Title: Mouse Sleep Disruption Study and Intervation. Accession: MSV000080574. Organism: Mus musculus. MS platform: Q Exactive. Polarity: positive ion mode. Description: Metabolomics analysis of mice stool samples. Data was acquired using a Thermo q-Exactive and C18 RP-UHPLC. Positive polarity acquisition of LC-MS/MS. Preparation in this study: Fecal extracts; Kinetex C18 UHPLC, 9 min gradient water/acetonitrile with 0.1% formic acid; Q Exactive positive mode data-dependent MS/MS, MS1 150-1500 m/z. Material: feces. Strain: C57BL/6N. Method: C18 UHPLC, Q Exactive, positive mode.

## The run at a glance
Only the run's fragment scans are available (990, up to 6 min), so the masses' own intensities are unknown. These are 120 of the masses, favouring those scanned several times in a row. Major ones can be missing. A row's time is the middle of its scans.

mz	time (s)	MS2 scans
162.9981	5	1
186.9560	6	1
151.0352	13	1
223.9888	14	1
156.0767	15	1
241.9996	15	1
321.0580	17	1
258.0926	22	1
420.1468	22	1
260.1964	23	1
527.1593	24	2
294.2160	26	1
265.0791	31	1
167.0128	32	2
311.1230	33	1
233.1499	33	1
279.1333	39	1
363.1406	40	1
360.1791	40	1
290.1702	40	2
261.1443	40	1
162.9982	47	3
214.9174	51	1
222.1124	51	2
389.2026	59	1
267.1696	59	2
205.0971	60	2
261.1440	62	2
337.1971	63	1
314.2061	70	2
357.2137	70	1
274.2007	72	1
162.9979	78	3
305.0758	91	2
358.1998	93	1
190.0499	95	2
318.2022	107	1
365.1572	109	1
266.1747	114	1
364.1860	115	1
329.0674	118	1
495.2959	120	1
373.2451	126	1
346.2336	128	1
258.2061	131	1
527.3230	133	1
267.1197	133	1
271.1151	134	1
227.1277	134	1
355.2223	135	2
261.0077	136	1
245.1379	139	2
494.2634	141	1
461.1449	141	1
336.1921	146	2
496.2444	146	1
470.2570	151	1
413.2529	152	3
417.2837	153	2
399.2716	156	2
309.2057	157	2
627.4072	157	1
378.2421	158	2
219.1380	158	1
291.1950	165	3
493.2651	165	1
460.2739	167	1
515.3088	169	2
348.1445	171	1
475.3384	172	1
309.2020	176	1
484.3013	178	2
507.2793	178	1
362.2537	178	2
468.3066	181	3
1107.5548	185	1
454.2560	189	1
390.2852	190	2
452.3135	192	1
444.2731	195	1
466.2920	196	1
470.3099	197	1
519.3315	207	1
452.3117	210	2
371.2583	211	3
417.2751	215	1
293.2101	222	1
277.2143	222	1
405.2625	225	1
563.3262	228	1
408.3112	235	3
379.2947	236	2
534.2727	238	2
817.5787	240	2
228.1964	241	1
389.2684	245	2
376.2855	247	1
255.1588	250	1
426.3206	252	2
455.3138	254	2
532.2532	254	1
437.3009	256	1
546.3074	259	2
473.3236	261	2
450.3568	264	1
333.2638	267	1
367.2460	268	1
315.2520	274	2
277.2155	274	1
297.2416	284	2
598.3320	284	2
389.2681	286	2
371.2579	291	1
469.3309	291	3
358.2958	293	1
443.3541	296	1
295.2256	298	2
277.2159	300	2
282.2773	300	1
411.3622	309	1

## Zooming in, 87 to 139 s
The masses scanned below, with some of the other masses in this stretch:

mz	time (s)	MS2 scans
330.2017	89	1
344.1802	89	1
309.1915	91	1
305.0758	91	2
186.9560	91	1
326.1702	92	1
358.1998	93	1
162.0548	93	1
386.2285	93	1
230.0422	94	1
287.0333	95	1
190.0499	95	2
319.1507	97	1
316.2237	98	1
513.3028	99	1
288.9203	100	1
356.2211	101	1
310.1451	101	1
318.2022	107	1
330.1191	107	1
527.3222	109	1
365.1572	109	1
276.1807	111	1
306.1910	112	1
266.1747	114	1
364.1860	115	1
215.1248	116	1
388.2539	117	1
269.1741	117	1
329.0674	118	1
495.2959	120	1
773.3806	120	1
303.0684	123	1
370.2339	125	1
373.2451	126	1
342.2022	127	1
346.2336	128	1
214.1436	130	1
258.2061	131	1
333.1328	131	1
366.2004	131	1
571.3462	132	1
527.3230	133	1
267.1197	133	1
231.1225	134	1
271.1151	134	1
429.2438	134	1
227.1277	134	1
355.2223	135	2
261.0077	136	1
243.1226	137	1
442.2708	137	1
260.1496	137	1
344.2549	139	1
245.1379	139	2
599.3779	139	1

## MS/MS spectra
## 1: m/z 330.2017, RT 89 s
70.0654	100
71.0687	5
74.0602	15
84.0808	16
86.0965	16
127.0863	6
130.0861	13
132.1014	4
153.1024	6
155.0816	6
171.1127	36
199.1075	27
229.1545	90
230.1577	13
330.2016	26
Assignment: Ion C15H28N3O5+, likely [M+H]+ of C15H27N3O5; structure open. Class: Carboxylic acids and derivatives.
Structure candidates for C15H27N3O5 [M+H]+, most likely first: Thr-Pro-Ile, CCC(C)C(NC(=O)C1CCCN1C(=O)C(N)C(C)O)C(=O)O 27%; Thr-Pro-Leu, CC(C)CC(NC(=O)C1CCCN1C(=O)C(N)C(C)O)C(=O)O 15%; something else 58%
Fragment ions: 70.0654: C4H8N+; 74.0602: C3H8NO+; 84.0808: C5H10N+; 86.0965: C5H12N+; 127.0863: C6H11N2O+; 130.0861: C6H12NO2+; 132.1014: C6H14NO2+; 153.1024: C8H13N2O+; 155.0816: C7H11N2O2+; 171.1127: C8H15N2O2+; 199.1075: C9H15N2O3+; 229.1545: C11H21N2O3+; 330.2016: C15H28N3O5+ precursor

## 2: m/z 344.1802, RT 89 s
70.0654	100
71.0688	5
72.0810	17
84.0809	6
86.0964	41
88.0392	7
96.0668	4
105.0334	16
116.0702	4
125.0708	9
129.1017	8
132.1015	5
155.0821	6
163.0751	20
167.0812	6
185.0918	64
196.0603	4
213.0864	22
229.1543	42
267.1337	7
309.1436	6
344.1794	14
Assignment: Tentatively Asp-Pro-Ile, CCC(C)C(NC(=O)C1CCCN1C(=O)C(N)CC(=O)O)C(=O)O or a related isomer (C15H25N3O6, [M+H]+).
Structure candidates for C15H25N3O6 [M+H]+, most likely first: Asp-Pro-Ile, CCC(C)C(NC(=O)C1CCCN1C(=O)C(N)CC(=O)O)C(=O)O 24%; Asp-Pro-Leu, CC(C)CC(NC(=O)C1CCCN1C(=O)C(N)CC(=O)O)C(=O)O 16%; something else 60%
Fragment ions: 70.0654: C4H8N+; 72.0810: C4H10N+; 84.0809: C5H10N+; 86.0964: C5H12N+; 88.0392: C3H6NO2+; 105.0334: C7H5O+; 116.0702: C5H10NO2+; 125.0708: C6H9N2O+; 129.1017: C6H13N2O+; 132.1015: C6H14NO2+; 155.0821: C7H11N2O2+; 163.0751: C10H11O2+; 167.0812: C8H11N2O2+; 185.0918: C8H13N2O3+; 196.0603: C9H10NO4+; 213.0864: C9H13N2O4+; 229.1543: C11H21N2O3+; 267.1337: C13H19N2O4+; 309.1436: C15H21N2O5+; 344.1794: C15H26N3O6+ precursor

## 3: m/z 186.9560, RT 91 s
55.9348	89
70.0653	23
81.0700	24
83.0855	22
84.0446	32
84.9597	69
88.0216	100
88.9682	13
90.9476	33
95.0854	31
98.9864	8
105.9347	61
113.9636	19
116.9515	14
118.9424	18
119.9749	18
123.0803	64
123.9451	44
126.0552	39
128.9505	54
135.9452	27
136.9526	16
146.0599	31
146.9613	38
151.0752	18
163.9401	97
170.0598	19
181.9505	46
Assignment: Likely inorganic or metal-containing ion.

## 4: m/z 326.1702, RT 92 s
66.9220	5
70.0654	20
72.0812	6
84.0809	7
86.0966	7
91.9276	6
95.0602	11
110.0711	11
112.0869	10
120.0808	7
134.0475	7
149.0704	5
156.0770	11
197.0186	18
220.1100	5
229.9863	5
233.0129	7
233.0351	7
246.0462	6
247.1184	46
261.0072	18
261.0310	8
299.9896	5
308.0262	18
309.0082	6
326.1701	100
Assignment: Composition C15H24N3O5+; not identified further. This scan alone may not settle the call.

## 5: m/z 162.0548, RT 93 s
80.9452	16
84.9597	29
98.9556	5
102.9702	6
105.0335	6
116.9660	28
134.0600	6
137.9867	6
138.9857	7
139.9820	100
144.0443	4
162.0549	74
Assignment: Likely magnesium adduct ion: MgC3H12N3OS+.

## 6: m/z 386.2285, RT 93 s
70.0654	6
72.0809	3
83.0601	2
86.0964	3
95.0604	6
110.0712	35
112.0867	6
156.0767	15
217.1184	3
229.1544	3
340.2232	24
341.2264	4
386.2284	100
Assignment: Best ion formula, uncertain: C18H32N3O6+. Class: Carboxylic acids and derivatives.
Fragment ions: 70.0654: C4H8N+; 72.0809: C4H10N+; 83.0601: C4H7N2+; 86.0964: C5H12N+; 95.0604: C5H7N2+; 110.0712: C5H8N3+; 112.0867: C5H10N3+; 156.0767: C6H10N3O2+; 217.1184: C9H17N2O4+; 229.1544: C11H21N2O3+; 340.2232: C17H30N3O4+; 386.2284: C18H32N3O6+ precursor

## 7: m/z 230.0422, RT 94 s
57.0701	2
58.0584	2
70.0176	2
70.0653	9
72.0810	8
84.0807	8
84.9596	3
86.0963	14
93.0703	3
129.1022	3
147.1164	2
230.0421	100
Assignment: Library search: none. Candidate ion formulas, none certain: C5H13NO7P+, score 0.35. Small ions: 72.0810 C4H10N+, 70.0653 C4H8N+. Often a marker: 70.0653 (proline immonium); isomers are possible.

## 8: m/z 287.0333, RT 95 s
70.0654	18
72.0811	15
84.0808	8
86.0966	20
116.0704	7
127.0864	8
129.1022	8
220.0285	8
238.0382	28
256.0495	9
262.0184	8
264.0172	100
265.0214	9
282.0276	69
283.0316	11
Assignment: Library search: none. No formula scored well. Small ions: 86.0966 C5H12N+, 84.0808 C5H10N+, 72.0811 C4H10N+, 70.0654 C4H8N+. Often a marker: 86.0966 (leucine or isoleucine immonium), 70.0654 (proline immonium); isomers are possible.

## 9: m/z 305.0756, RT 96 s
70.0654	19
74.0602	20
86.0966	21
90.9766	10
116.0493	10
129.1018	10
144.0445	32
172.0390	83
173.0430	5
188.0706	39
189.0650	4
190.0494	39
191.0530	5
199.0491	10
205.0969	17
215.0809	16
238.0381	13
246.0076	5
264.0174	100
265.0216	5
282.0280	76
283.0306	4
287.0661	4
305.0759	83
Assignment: Ion C14H13N2O6+, likely [M+H]+ of C14H12N2O6; structure open. Class: Carboxylic acids and derivatives.
Structure candidates for C14H12N2O6 [M+H]+, most likely first: 2-(2-oxo-1,2-dihydroquinoline-4-carboxamido)succinic acid, O=C(O)CC(NC(=O)c1cc(O)nc2ccccc12)C(=O)O 21%; N#CC(=Cc1ccc(O)cc1)C(=O)NC(CC(=O)O)C(=O)O (in silico) 13%; something else 66%
Fragment ions: 70.0654: C4H8N+; 116.0493: C8H6N+; 144.0445: C9H6NO+; 172.0390: C10H6NO2+; 188.0706: C11H10NO2+; 189.0650: C10H9N2O2+; 190.0494: C10H8NO3+; 199.0491: C11H7N2O2+; 205.0969: C11H13N2O2+; 215.0809: C12H11N2O2+; 287.0661: C14H11N2O5+; 305.0759: C14H13N2O6+ precursor

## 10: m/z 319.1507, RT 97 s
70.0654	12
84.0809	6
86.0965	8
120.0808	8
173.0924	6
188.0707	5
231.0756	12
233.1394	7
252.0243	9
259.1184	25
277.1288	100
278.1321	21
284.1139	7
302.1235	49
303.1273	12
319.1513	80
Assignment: Best ion formula, uncertain: C14H19N6O3+. This scan alone may not settle the call.
Fragment ions: 70.0654: C4H8N+; 84.0809: C5H10N+; 86.0965: C5H12N+; 120.0808: C8H10N+; 173.0924: C7H13N2O3+; 188.0707: C11H10NO2+; 231.0756: C12H11N2O3+; 233.1394: C12H17N4O+; 259.1184: C13H15N4O2+; 277.1288: C13H17N4O3+; 284.1139: C14H14N5O2+; 302.1235: C14H16N5O3+; 319.1513: C14H19N6O3+ precursor

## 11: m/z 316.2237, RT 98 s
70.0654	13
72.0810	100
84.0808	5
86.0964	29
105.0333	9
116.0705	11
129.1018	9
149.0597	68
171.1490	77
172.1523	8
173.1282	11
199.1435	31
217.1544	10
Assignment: Tentatively CC(C)C(N)C(=O)NC(C(=O)NC(C(=O)O)C(C)C)C(C)C or a related isomer (C15H29N3O4, [M+H]+). Class: Polypeptides.
Fragment ions: 70.0654: C4H8N+; 72.0810: C4H10N+; 84.0808: C5H10N+; 86.0964: C5H12N+; 105.0333: C7H5O+; 116.0705: C5H10NO2+; 129.1018: C6H13N2O+; 149.0597: C9H9O2+; 171.1490: C9H19N2O+; 173.1282: C8H17N2O2+; 199.1435: C10H19N2O2+; 217.1544: C10H21N2O3+

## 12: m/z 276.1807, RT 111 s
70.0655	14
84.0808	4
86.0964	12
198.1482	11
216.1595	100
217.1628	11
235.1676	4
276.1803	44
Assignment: Ion C13H26NO5+, likely [M+H]+ of C13H25NO5; structure open.
Fragment ions: 70.0655: C4H8N+; 84.0808: C5H10N+; 86.0964: C5H12N+; 198.1482: C11H20NO2+; 216.1595: C11H22NO3+; 276.1803: C13H26NO5+ precursor

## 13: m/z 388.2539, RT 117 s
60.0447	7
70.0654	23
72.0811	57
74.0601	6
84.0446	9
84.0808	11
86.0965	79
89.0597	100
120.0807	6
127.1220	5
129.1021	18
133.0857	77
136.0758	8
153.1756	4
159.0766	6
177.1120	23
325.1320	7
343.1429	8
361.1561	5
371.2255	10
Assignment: Composition C16H38NO9+; not identified further. Class: Organooxygen compounds.
Fragment ions: 89.0597: C4H9O2+; 133.0857: C6H13O3+; 177.1120: C8H17O4+; 371.2255: C16H35O9+

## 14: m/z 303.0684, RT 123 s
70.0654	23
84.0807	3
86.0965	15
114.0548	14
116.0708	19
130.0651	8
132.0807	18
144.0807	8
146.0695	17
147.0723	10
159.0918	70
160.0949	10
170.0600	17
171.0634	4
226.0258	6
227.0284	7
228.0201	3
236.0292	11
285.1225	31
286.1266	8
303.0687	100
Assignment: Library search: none. No formula scored well. Small ions: 116.0708 C5H10NO2+, 114.0548 C5H8NO2+, 86.0965 C5H12N+, 70.0654 C4H8N+. Often a marker: 86.0965 (leucine or isoleucine immonium), 70.0654 (proline immonium); isomers are possible.

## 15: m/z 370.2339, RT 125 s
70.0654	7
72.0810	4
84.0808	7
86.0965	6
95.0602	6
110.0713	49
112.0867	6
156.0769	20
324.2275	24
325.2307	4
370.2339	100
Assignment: Best ion formula, uncertain: C18H32N3O5+. Class: Carboxylic acids and derivatives.
Fragment ions: 70.0654: C4H8N+; 72.0810: C4H10N+; 84.0808: C5H10N+; 86.0965: C5H12N+; 95.0602: C5H7N2+; 110.0713: C5H8N3+; 112.0867: C5H10N3+; 156.0769: C6H10N3O2+; 324.2275: C17H30N3O3+; 370.2339: C18H32N3O5+ precursor

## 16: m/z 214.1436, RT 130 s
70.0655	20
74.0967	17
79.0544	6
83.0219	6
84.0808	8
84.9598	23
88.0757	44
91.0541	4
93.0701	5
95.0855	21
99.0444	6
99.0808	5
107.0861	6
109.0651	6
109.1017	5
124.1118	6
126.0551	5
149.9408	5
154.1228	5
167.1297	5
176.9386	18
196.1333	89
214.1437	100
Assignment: Composition C11H20NO3+; not identified further.
Fragment ions: 70.0655: C4H8N+; 74.0967: C4H12N+; 79.0544: C6H7+; 84.0808: C5H10N+; 88.0757: C4H10NO+; 91.0541: C7H7+; 93.0701: C7H9+; 95.0855: C7H11+; 99.0444: C5H7O2+; 99.0808: C6H11O+; 107.0861: C8H11+; 109.0651: C7H9O+; 109.1017: C8H13+; 124.1118: C8H14N+; 126.0551: C6H8NO2+; 154.1228: C9H16NO+; 196.1333: C11H18NO2+; 214.1437: C11H20NO3+ precursor

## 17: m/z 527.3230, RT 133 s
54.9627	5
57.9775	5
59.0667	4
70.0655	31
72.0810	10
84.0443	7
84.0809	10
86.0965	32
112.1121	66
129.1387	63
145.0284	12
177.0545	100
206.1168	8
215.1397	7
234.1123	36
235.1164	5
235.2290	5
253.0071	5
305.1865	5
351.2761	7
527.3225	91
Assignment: Ion C29H43N4O5+, likely [M+H]+ of C29H42N4O5; structure open.
Fragment ions: 70.0655: C4H8N+; 72.0810: C4H10N+; 84.0443: C4H6NO+; 84.0809: C5H10N+; 86.0965: C5H12N+; 112.1121: C7H14N+; 129.1387: C7H17N2+; 145.0284: C9H5O2+; 177.0545: C10H9O3+; 206.1168: C12H16NO2+; 215.1397: C10H19N2O3+; 234.1123: C13H16NO3+; 305.1865: C17H25N2O3+; 351.2761: C19H35N4O2+; 527.3225: C29H43N4O5+ precursor

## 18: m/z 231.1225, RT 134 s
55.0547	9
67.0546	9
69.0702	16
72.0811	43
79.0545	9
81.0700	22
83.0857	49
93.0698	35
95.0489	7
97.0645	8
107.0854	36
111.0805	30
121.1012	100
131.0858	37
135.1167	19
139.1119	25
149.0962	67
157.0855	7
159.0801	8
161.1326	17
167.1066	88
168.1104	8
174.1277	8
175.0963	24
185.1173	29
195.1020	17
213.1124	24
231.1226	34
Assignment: Composition C11H19O5+; not identified further.
Fragment ions: 55.0547: C4H7+; 67.0546: C5H7+; 69.0702: C5H9+; 79.0545: C6H7+; 81.0700: C6H9+; 83.0857: C6H11+; 93.0698: C7H9+; 95.0489: C6H7O+; 97.0645: C6H9O+; 107.0854: C8H11+; 111.0805: C7H11O+; 121.1012: C9H13+; 131.0858: C10H11+; 135.1167: C10H15+; 139.1119: C9H15O+; 149.0962: C10H13O+; 157.0855: C8H13O3+; 159.0801: C11H11O+; 167.1066: C10H15O2+; 175.0963: C8H15O4+; 185.1173: C10H17O3+; 195.1020: C11H15O3+; 213.1124: C11H17O4+; 231.1226: C11H19O5+ precursor

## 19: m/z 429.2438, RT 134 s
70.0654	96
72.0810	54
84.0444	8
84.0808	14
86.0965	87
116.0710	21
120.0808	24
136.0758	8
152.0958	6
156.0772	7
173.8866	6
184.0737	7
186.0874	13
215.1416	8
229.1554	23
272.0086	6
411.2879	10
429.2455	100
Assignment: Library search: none. Candidate ion formulas, none certain: C17H37N2O10+, score 0.15. Small ions: 120.0808 C8H10N+, 116.0710 C5H10NO2+, 86.0965 C5H12N+, 84.0808 C5H10N+, 84.0444 C4H6NO+, 72.0810 C4H10N+, 70.0654 C4H8N+. Often a marker: 120.0808 (phenylalanine immonium), 70.0654 (proline immonium); isomers are possible.

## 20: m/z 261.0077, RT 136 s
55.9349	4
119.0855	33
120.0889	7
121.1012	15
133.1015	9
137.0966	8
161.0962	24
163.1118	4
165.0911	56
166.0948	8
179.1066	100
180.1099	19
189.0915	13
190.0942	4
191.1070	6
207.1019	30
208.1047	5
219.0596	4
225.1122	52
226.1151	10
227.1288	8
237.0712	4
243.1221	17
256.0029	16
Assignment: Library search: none. No formula scored well.

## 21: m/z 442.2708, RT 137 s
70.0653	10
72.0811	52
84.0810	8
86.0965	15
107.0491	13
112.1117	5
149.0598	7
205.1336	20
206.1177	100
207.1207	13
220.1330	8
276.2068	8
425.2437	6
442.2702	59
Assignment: Ion C25H36N3O4+, likely [M+H]+ of C25H35N3O4; structure open. Class: Phenols.
Structure candidates for C25H35N3O4 [M+H]+, most likely first: NCCCCN(CCCNC(=O)CCc1ccc(O)cc1)C(=O)CCc1ccc(O)cc1 (in silico) 17%; O=C(CCc1ccc(O)cc1)NCCCCNCCCNC(=O)CCc1ccc(O)cc1 (in silico) 3%; something else 80%
Fragment ions: 70.0653: C4H8N+; 72.0811: C4H10N+; 84.0810: C5H10N+; 86.0965: C5H12N+; 107.0491: C7H7O+; 112.1117: C7H14N+; 149.0598: C9H9O2+; 205.1336: C12H17N2O+; 206.1177: C12H16NO2+; 220.1330: C13H18NO2+; 276.2068: C16H26N3O+; 425.2437: C25H33N2O4+; 442.2702: C25H36N3O4+ precursor

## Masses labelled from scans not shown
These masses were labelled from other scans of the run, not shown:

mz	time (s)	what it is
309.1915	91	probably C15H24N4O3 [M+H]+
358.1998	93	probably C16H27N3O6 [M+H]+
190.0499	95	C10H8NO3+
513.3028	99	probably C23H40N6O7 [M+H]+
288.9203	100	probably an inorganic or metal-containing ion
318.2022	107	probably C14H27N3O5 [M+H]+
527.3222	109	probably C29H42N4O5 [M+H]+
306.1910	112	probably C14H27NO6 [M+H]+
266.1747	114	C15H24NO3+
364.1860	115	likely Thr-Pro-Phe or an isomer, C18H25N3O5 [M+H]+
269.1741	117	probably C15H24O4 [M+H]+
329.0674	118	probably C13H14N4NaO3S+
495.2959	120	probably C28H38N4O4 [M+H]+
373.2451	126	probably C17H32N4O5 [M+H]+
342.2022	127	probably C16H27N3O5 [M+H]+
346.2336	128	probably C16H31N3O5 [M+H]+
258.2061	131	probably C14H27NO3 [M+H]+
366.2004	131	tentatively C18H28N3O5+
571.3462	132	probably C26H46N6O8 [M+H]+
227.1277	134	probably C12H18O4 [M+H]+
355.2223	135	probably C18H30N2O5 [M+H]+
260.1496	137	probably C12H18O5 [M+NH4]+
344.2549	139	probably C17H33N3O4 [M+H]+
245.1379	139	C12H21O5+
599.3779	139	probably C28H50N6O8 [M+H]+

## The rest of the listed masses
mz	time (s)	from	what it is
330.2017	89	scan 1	probably C15H27N3O5 [M+H]+
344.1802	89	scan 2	tentatively Asp-Pro-Ile or an isomer, C15H25N3O6 [M+H]+
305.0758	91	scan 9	probably C14H12N2O6 [M+H]+
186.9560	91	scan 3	probably an inorganic or metal-containing ion
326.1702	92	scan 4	probably C15H24N3O5+
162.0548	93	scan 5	probably a magnesium adduct ion
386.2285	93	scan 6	tentatively C18H32N3O6+
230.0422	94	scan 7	no label
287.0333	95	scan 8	no label
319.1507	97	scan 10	tentatively C14H19N6O3+
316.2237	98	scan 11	tentatively CC(C)C(N)C(=O)NC(C(=O)NC(C(=O)O)C(C)C)C(C)C or an isomer, C15H29N3O4 [M+H]+
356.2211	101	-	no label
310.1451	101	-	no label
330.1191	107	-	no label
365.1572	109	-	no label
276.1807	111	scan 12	probably C13H25NO5 [M+H]+
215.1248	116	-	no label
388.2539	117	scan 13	C16H38NO9+
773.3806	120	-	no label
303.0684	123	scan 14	no label
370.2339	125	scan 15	tentatively C18H32N3O5+
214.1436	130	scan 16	C11H20NO3+
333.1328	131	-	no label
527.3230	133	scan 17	probably C29H42N4O5 [M+H]+
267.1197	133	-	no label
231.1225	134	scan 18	C11H19O5+
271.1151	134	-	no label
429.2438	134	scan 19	no label
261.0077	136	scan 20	no label
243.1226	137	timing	probably [M+H]+ of the molecule that gives 260.1496 (C12H18O5)
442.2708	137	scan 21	probably C25H35N3O4 [M+H]+

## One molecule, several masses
- At 137 s, 2 masses probably come from one molecule, C12H18O5: 260.1496 [M+NH4]+ and 243.1226 [M+H]+.